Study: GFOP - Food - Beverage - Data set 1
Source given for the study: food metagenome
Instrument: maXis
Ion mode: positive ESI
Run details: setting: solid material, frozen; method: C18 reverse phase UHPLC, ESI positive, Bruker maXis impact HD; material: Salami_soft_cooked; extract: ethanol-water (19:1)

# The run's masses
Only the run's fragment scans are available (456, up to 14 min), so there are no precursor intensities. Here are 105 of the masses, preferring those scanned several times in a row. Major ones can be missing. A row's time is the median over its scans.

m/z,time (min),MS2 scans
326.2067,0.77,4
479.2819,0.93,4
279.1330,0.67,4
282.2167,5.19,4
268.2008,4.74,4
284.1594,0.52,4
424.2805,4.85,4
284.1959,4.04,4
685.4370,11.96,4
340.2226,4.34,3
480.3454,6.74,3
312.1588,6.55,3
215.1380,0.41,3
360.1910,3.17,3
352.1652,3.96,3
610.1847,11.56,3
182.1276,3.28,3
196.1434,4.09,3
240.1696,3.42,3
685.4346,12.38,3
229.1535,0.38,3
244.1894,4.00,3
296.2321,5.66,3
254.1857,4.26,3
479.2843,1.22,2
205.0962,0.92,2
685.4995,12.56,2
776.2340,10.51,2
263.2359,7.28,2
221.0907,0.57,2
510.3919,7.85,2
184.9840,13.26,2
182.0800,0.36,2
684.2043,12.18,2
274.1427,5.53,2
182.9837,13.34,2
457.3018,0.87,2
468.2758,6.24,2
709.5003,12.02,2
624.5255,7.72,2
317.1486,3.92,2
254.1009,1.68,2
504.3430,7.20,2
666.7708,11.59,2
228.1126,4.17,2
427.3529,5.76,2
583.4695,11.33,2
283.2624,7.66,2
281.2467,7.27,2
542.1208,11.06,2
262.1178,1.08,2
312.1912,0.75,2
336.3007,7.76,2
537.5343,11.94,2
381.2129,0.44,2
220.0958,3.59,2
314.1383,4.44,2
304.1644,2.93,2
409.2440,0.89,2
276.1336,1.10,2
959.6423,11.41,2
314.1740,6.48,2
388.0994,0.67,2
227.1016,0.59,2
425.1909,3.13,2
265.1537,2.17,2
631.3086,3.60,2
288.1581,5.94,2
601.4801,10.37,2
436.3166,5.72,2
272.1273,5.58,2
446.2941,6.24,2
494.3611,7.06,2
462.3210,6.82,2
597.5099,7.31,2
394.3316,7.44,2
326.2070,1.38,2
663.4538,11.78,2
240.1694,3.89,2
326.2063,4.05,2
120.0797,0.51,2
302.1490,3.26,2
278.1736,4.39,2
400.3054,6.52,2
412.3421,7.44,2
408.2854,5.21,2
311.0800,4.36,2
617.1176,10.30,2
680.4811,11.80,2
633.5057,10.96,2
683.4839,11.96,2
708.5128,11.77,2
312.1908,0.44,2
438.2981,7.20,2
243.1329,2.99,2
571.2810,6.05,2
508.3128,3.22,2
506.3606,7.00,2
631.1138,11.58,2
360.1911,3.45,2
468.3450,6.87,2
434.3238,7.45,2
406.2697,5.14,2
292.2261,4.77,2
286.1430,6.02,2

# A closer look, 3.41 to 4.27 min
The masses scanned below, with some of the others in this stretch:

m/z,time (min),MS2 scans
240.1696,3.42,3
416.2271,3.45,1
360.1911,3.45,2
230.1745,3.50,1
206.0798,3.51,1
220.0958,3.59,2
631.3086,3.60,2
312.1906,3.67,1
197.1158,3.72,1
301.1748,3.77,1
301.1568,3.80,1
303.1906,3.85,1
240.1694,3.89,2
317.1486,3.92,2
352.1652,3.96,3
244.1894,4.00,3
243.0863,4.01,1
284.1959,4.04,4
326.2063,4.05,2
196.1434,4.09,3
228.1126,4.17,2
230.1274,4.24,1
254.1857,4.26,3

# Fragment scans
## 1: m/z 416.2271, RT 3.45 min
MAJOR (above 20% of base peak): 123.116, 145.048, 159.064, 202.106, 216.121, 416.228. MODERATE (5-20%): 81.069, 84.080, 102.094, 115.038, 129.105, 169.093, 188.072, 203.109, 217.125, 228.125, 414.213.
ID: Ion C20H34NO8+, likely [M+H]+ of C20H33NO8; structure open. Confidence 0.93.
Fragment ions: 416.228 precursor; 216.121 C10H18NO4+; 202.106 C9H16NO4+; 159.064 C7H11O4+; 145.048 C6H9O4+; 123.116 C9H15+; 115.038 C5H7O3+; 84.080 C5H10N+; 81.069 C6H9+

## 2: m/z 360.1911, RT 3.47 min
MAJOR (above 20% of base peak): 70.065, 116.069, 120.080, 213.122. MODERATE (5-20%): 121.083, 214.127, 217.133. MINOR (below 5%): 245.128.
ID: [M+H]+ of C19H25N3O4; probably Phe-Pro-Pro, NC(Cc1ccccc1)C(=O)N1CCCC1C(=O)N1CCCC1C(=O)O or a near isomer. Confidence 0.73. Class: Polypeptides.
Fragment ions: 245.128 C14H17N2O2+; 217.133 C13H17N2O+; 213.122 C10H17N2O3+; 120.080 C8H10N+; 116.069 C5H10NO2+; 70.065 C4H8N+

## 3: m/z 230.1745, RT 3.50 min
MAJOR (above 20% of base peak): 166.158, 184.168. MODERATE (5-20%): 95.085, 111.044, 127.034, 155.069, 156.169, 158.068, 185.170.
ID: Ion C12H24NO3+, likely [M+H]+ of C12H23NO3; structure open. Confidence 0.97.
Fragment ions: 184.168 C11H22NO+; 166.158 C11H20N+; 111.044 C6H7O2+; 95.085 C7H11+

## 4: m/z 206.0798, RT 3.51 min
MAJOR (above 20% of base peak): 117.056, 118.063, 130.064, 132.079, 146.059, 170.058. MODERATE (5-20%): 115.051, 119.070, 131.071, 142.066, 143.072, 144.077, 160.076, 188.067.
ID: Indolelactic acid, C11H11NO3, [M+H]+, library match (level 2). SMILES c1cccc2c(CC(O)C(=O)O)c[nH]c12 No standard was run, so an isomer is possible.
Fragment ions: 170.058 C11H8NO+; 146.059 C9H8NO+; 132.079 C9H10N+; 130.064 C9H8N+ indolylmethyl (quinolinium); 118.063 C8H8N+

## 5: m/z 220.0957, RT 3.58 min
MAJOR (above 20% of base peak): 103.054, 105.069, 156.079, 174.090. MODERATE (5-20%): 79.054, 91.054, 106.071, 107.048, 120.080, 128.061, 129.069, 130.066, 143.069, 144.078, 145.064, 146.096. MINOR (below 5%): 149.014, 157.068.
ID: Composition C12H14NO3+; not identified further. Confidence 0.99.
Fragment ions: 174.090 C11H12NO+; 156.079 C11H10N+; 146.096 C10H12N+; 145.064 C10H9O+; 143.069 C7H11O3+; 129.069 C10H9+; 120.080 C8H10N+; 107.048 C7H7O+; 105.069 C8H9+; 103.054 C8H7+; 91.054 C7H7+; 79.054 C6H7+

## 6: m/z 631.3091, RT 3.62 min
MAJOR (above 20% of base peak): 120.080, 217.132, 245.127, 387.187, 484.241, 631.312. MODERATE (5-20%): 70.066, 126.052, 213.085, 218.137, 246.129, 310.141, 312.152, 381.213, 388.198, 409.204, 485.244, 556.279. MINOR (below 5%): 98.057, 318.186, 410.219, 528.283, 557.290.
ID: Ion C30H43N6O9+, likely [M+H]+ of C30H42N6O9; structure open. Confidence 0.90.
Fragment ions: 631.312 precursor; 484.241 C26H34N3O6+; 318.186 C22H24NO+; 310.141 C19H20NO3+; 245.127 C14H17N2O2+; 217.132 C13H17N2O+; 120.080 C8H10N+; 70.066 C4H8N+
Chance of each structure for C30H42N6O9 [M+H]+: 0.23 CC(C)C(NC(=O)C(CC(=O)O)NC(=O)C1CCCN1C(=O)C1CCCN1C(=O)C(N)Cc1ccccc1)C(=O)NCC(=O)O (in silico); 0.77 none of these

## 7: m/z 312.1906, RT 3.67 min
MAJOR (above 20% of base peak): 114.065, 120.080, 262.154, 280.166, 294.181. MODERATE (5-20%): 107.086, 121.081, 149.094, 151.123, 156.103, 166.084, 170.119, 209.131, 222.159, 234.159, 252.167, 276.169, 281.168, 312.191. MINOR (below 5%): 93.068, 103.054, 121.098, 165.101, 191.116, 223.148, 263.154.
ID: Ion C15H26N3O4+; neutral C15H25N3O4, RDBE 5; structure open.
Fragment ions: 312.191 precursor; 294.181 C15H24N3O3+; 280.166 C14H22N3O3+; 276.169 C15H22N3O2+; 262.154 C14H20N3O2+; 252.167 C13H22N3O2+; 234.159 C13H20N3O+; 222.159 C12H20N3O+; 191.116 C11H15N2O+; 166.084 C9H12NO2+; 165.101 C9H13N2O+; 151.123 C9H15N2+; 149.094 C10H13O+; 120.080 C8H10N+; 114.065 C4H8N3O+; 107.086 C8H11+; 103.054 C8H7+; 93.068 C7H9+

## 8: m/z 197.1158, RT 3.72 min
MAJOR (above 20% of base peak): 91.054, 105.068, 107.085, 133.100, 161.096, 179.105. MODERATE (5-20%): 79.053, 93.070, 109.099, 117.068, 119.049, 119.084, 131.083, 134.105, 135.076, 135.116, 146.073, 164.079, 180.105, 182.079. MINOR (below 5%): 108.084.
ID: Ion formula probably C9H18NaO3+.

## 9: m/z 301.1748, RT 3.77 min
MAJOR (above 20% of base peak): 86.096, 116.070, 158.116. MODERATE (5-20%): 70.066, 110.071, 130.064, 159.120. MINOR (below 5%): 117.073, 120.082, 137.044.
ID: Ion C14H25N2O5+, likely [M+H]+ of C14H24N2O5; structure open. Confidence 0.98. Class: Carboxylic acids and derivatives.
Fragment ions: 158.116 C8H16NO2+; 137.044 C4H9O5+; 130.064 C9H8N+; 116.070 C5H10NO2+; 86.096 C5H12N+
Chance of each structure for C14H24N2O5 [M+H]+: 0.14 CCC(C)C(NC(=O)C(C)O)C(=O)N1CCCC1C(=O)O (in silico); 0.86 none of these

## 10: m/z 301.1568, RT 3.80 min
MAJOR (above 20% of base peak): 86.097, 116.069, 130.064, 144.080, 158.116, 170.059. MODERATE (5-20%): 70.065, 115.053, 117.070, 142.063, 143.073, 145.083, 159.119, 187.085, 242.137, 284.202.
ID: Formula candidates: C14H25N2O3S+ 0.53. The first would be C14H24N2O3S as [M+H]+. If C14H25N2O3S+: assigned product ions: 187.085 C11H11N2O+, 158.116 C8H16NO2+, 144.080 C10H10N+, 142.063 C10H8N+, 130.064 C9H8N+, 117.070 C9H9+, 116.069 C5H10NO2+, 115.053 C9H7+, 86.097 C5H12N+, 70.065 C4H8N+. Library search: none.

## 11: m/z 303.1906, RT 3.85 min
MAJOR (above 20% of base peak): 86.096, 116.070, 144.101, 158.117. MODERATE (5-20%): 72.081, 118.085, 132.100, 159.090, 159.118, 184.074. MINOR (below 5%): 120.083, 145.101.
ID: Ion C14H27N2O5+, likely [M+H]+ of C14H26N2O5; structure open. Confidence 0.97.
Fragment ions: 159.090 C10H11N2+; 158.117 C8H16NO2+; 144.101 C7H14NO2+; 132.100 C6H14NO2+; 118.085 C5H12NO2+; 116.070 C5H10NO2+; 86.096 C5H12N+; 72.081 C4H10N+

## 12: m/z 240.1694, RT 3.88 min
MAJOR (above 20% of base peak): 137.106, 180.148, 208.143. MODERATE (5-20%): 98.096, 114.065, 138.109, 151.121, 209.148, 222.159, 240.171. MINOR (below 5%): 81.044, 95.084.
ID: Ion C12H22N3O2+, likely [M+H]+ of C12H21N3O2; structure open. Confidence 0.97.
Fragment ions: 240.171 precursor; 222.159 C12H20N3O+; 208.143 C11H18N3O+; 180.148 C10H18N3+; 151.121 C9H15N2+; 137.106 C8H13N2+; 114.065 C4H8N3O+; 98.096 C6H12N+; 95.084 C7H11+; 81.044 C4H5N2+

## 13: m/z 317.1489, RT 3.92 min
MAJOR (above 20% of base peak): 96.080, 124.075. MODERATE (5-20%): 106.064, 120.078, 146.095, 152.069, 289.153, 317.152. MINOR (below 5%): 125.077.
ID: Ion C17H21N2O4+, likely [M+H]+ of C17H20N2O4; structure open. Confidence 0.91.
Fragment ions: 289.153 C16H21N2O3+; 152.069 C8H10NO2+; 146.095 C10H12N+; 124.075 C7H10NO+; 106.064 C7H8N+; 96.080 C6H10N+

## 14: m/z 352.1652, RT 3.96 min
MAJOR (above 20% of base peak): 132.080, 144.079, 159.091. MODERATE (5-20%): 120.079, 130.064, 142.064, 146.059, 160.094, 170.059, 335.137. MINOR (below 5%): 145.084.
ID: Putatively Trp-Phe (C20H21N3O3, [M+H]+): NC(Cc1c[nH]c2ccccc12)C(=O)NC(Cc1ccccc1)C(=O)O A positional isomer or stereoisomer could give the same spectrum.
Fragment ions: 335.137 C20H19N2O3+; 170.059 C11H8NO+; 159.091 C10H11N2+ tryptophan immonium; 146.059 C9H8NO+; 144.079 C10H10N+; 142.064 C10H8N+; 132.080 C9H10N+; 130.064 C9H8N+ indolylmethyl (quinolinium); 120.079 C8H10N+ phenylalanine immonium

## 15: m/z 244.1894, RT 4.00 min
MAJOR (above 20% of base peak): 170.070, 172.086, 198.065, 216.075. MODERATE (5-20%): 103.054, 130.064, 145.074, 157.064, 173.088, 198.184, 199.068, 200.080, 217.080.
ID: Ion C13H26NO3+, likely [M+H]+ of C13H25NO3; structure open. Much of the strong signal is not assigned to this ion.

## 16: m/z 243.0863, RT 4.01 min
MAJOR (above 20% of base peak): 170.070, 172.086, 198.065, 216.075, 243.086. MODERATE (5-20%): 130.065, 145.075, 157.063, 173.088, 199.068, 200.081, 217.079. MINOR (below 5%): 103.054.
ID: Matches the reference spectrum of lumichrome. Formula C12H10N4O2, ion [M+H]+, structure Cc1cc2nc3[nH]c(=O)[nH]c(=O)c3nc2cc1C.
Fragment ions: 243.086 precursor; 216.075 C11H10N3O2+; 200.081 C11H10N3O+; 198.065 C11H8N3O+; 172.086 C10H10N3+; 170.070 C10H8N3+; 145.075 C9H9N2+; 130.065 C9H8N+; 103.054 C8H7+

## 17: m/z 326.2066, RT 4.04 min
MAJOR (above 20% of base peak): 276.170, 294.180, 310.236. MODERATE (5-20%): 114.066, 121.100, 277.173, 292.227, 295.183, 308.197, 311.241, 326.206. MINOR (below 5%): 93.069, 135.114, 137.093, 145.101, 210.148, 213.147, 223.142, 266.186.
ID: Ion formula probably C16H28N3O4+. Confidence 0.59.
Fragment ions: 326.206 precursor; 294.180 C15H24N3O3+; 276.170 C15H22N3O2+; 223.142 C12H19N2O2+; 213.147 C12H21O3+; 210.148 C12H20NO2+; 145.101 C11H13+; 121.100 C9H13+; 114.066 C4H8N3O+; 93.069 C7H9+

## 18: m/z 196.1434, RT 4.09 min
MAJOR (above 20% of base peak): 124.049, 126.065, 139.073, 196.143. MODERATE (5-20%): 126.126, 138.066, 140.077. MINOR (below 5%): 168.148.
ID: Ion C10H18N3O+, likely [M+H]+ of C10H17N3O; structure open. Confidence 0.93.
Fragment ions: 196.143 precursor; 168.148 C9H18N3+; 138.066 C6H8N3O+; 126.126 C8H16N+; 126.065 C5H8N3O+; 124.049 C5H6N3O+
Chance of each structure for C10H17N3O [M+H]+: 0.15 CCCCCC=C1C(=O)NC(=N)N1C (in silico); 0.06 4-[[methyl(pentyl)amino]methylidene]-1H-imidazol-5-one, CCCCCN(C)C=C1N=CNC1=O; 0.04 2-amino-4-methyl-5-(3-methylbutyl)-1H-pyrimidin-6-one, Cc1nc(N)[nH]c(=O)c1CCC(C)C; 0.75 none of these

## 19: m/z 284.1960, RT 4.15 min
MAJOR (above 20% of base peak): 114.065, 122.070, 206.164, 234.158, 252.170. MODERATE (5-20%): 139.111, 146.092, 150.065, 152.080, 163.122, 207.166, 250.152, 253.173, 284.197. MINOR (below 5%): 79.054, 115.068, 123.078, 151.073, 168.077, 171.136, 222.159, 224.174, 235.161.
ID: Ion C14H26N3O3+, likely [M+H]+ of C14H25N3O3; structure open. Confidence 0.94.
Fragment ions: 284.197 precursor; 252.170 C13H22N3O2+; 250.152 C13H20N3O2+; 234.158 C13H20N3O+; 224.174 C12H22N3O+; 222.159 C12H20N3O+; 206.164 C12H20N3+; 163.122 C10H15N2+; 152.080 C7H10N3O+; 151.073 C9H11O2+; 150.065 C7H8N3O+; 146.092 C5H12N3O2+; 139.111 C9H15O+; 122.070 C6H8N3+; 114.065 C4H8N3O+; 79.054 C6H7+

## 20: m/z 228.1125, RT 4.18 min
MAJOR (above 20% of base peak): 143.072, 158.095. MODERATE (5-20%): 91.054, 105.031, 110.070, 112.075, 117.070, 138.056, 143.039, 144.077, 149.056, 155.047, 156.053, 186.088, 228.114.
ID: Ion C13H14N3O+, likely [M+H]+ of C13H13N3O; structure open. Confidence 0.94.
Fragment ions: 228.114 precursor; 158.095 C11H12N+; 156.053 C9H6N3+; 117.070 C9H9+; 112.075 C6H10NO+; 110.070 C5H8N3+; 91.054 C7H7+
Chance of each structure for C13H13N3O [M+H]+: 0.11 CN1C(=CC=Cc2ccccc2)C(=O)N=C1N (in silico); 0.89 none of these

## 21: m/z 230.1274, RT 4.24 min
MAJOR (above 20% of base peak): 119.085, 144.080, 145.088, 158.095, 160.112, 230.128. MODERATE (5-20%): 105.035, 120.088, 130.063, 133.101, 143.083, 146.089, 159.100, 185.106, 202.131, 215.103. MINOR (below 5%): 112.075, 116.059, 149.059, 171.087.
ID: Ion C13H16N3O+, likely [M+H]+ of C13H15N3O; structure open. Confidence 0.95.
Fragment ions: 230.128 precursor; 202.131 C12H16N3+; 185.106 C12H13N2+; 160.112 C11H14N+; 158.095 C11H12N+; 144.080 C10H10N+; 133.101 C10H13+; 119.085 C9H11+; 112.075 C6H10NO+
Chance of each structure for C13H15N3O [M+H]+: 0.12 Cc1cc(C)c(C=C2N=C(N)NC2=O)c(C)c1; 0.88 none of these

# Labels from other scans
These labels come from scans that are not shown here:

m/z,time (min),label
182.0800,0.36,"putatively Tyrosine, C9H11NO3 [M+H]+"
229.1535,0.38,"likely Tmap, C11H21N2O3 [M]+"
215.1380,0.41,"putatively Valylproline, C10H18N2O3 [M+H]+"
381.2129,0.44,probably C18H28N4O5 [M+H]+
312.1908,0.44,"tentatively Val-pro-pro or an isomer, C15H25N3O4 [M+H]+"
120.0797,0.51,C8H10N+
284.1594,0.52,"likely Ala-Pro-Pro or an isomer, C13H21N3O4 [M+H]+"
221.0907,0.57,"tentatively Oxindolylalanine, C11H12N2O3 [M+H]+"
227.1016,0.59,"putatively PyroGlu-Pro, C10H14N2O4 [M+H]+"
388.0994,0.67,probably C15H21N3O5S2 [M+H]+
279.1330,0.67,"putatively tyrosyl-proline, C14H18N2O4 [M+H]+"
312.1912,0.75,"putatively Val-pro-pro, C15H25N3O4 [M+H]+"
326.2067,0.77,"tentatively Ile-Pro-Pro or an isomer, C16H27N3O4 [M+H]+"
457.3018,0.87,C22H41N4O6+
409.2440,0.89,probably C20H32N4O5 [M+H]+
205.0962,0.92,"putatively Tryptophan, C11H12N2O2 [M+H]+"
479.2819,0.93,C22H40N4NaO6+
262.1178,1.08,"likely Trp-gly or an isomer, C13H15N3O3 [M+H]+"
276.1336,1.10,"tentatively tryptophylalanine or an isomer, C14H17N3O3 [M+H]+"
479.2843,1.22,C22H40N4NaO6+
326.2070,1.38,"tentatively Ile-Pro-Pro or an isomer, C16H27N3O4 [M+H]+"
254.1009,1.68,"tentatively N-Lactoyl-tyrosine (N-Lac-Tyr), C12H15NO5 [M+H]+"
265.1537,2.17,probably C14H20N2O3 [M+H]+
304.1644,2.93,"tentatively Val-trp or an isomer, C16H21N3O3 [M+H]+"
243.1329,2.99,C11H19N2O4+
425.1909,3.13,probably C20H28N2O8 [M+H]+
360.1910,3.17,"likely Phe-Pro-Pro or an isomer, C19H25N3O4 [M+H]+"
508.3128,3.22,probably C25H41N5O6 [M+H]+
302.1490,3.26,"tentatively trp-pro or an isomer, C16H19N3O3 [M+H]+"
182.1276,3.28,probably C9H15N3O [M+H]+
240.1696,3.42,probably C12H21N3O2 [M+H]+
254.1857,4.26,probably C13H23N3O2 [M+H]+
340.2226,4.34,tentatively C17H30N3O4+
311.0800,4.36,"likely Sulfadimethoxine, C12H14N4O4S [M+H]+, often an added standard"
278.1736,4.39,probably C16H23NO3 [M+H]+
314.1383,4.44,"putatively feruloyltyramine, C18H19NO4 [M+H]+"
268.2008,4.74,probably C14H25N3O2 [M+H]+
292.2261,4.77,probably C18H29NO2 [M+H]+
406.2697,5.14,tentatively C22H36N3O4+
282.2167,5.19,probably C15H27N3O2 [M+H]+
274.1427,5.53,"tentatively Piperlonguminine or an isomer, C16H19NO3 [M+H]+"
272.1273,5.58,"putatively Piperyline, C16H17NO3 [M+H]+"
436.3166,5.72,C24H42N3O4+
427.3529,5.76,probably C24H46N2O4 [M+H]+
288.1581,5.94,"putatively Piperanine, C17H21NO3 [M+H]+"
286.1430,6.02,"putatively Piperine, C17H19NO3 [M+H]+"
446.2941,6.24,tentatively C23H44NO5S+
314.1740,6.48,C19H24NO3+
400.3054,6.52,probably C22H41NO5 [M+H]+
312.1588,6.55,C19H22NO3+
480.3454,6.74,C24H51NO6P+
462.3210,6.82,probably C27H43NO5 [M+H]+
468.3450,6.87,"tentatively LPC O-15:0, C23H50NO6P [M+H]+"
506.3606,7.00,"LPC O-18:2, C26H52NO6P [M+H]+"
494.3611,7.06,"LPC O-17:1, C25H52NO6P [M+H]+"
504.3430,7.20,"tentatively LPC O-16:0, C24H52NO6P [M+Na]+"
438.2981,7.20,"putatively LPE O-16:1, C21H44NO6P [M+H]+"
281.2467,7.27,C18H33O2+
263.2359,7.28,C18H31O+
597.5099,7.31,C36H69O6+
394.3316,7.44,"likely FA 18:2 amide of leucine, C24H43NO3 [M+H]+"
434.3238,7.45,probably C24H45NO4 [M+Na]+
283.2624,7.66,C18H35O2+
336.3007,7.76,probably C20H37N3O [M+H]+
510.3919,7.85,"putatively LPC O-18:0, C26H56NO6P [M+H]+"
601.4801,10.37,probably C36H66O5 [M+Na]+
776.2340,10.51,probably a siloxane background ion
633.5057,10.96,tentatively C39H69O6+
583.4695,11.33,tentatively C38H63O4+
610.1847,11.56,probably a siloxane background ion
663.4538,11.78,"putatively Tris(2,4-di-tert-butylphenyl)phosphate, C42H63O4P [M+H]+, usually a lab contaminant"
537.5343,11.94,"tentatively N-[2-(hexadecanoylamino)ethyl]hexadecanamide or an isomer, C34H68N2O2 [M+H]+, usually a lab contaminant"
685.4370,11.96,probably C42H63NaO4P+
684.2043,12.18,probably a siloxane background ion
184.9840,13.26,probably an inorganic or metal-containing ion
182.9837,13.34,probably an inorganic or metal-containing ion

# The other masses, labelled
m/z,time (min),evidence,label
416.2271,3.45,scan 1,probably C20H33NO8 [M+H]+
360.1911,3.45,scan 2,"likely Phe-Pro-Pro or an isomer, C19H25N3O4 [M+H]+"
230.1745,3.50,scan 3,probably C12H23NO3 [M+H]+
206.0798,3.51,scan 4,"putatively Indolelactic acid, C11H11NO3 [M+H]+"
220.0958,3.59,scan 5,C12H14NO3+
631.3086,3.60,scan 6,probably C30H42N6O9 [M+H]+
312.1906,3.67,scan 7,C15H26N3O4+
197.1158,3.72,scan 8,tentatively C9H18NaO3+
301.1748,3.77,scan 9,probably C14H24N2O5 [M+H]+
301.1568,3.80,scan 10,no label
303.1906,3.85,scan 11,probably C14H26N2O5 [M+H]+
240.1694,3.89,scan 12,probably C12H21N3O2 [M+H]+
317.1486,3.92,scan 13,probably C17H20N2O4 [M+H]+
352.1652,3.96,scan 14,"putatively Trp-Phe, C20H21N3O3 [M+H]+"
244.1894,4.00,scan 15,probably C13H25NO3 [M+H]+ (the spectrum may be mixed)
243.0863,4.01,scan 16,"putatively lumichrome, C12H10N4O2 [M+H]+"
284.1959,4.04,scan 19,probably C14H25N3O3 [M+H]+
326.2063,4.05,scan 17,tentatively C16H28N3O4+
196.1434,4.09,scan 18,probably C10H17N3O [M+H]+
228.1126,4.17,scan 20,probably C13H13N3O [M+H]+
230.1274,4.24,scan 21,probably C13H15N3O [M+H]+
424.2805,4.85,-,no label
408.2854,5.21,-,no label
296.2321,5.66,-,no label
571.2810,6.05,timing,probably [2M+H]+ of the molecule that gives 286.1430 (putatively Piperine)
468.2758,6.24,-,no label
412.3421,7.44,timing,probably [M+H]+ of the molecule that gives 434.3238 (C24H45NO4)
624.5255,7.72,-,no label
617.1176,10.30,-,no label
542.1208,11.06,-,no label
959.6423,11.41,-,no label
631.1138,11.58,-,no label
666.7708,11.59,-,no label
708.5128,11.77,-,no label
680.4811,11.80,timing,"probably [M+NH4]+ of the molecule that gives 663.4538 (putatively Tris(2,4-di-tert-butylphenyl)phosphate), usually a lab contaminant"
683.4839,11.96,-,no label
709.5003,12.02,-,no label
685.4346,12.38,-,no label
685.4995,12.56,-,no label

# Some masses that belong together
- At 6.02 min, 2 masses probably come from one molecule, putatively Piperine (C17H19NO3): 286.1430 [M+H]+ and 571.2810 [2M+H]+.
- At 7.45 min, 2 masses probably come from one molecule, C24H45NO4: 434.3238 [M+Na]+ and 412.3421 [M+H]+.
- At 11.78 min, 2 masses probably come from one molecule, putatively Tris(2,4-di-tert-butylphenyl)phosphate (C42H63O4P), usually a lab contaminant: 663.4538 [M+H]+ and 680.4811 [M+NH4]+.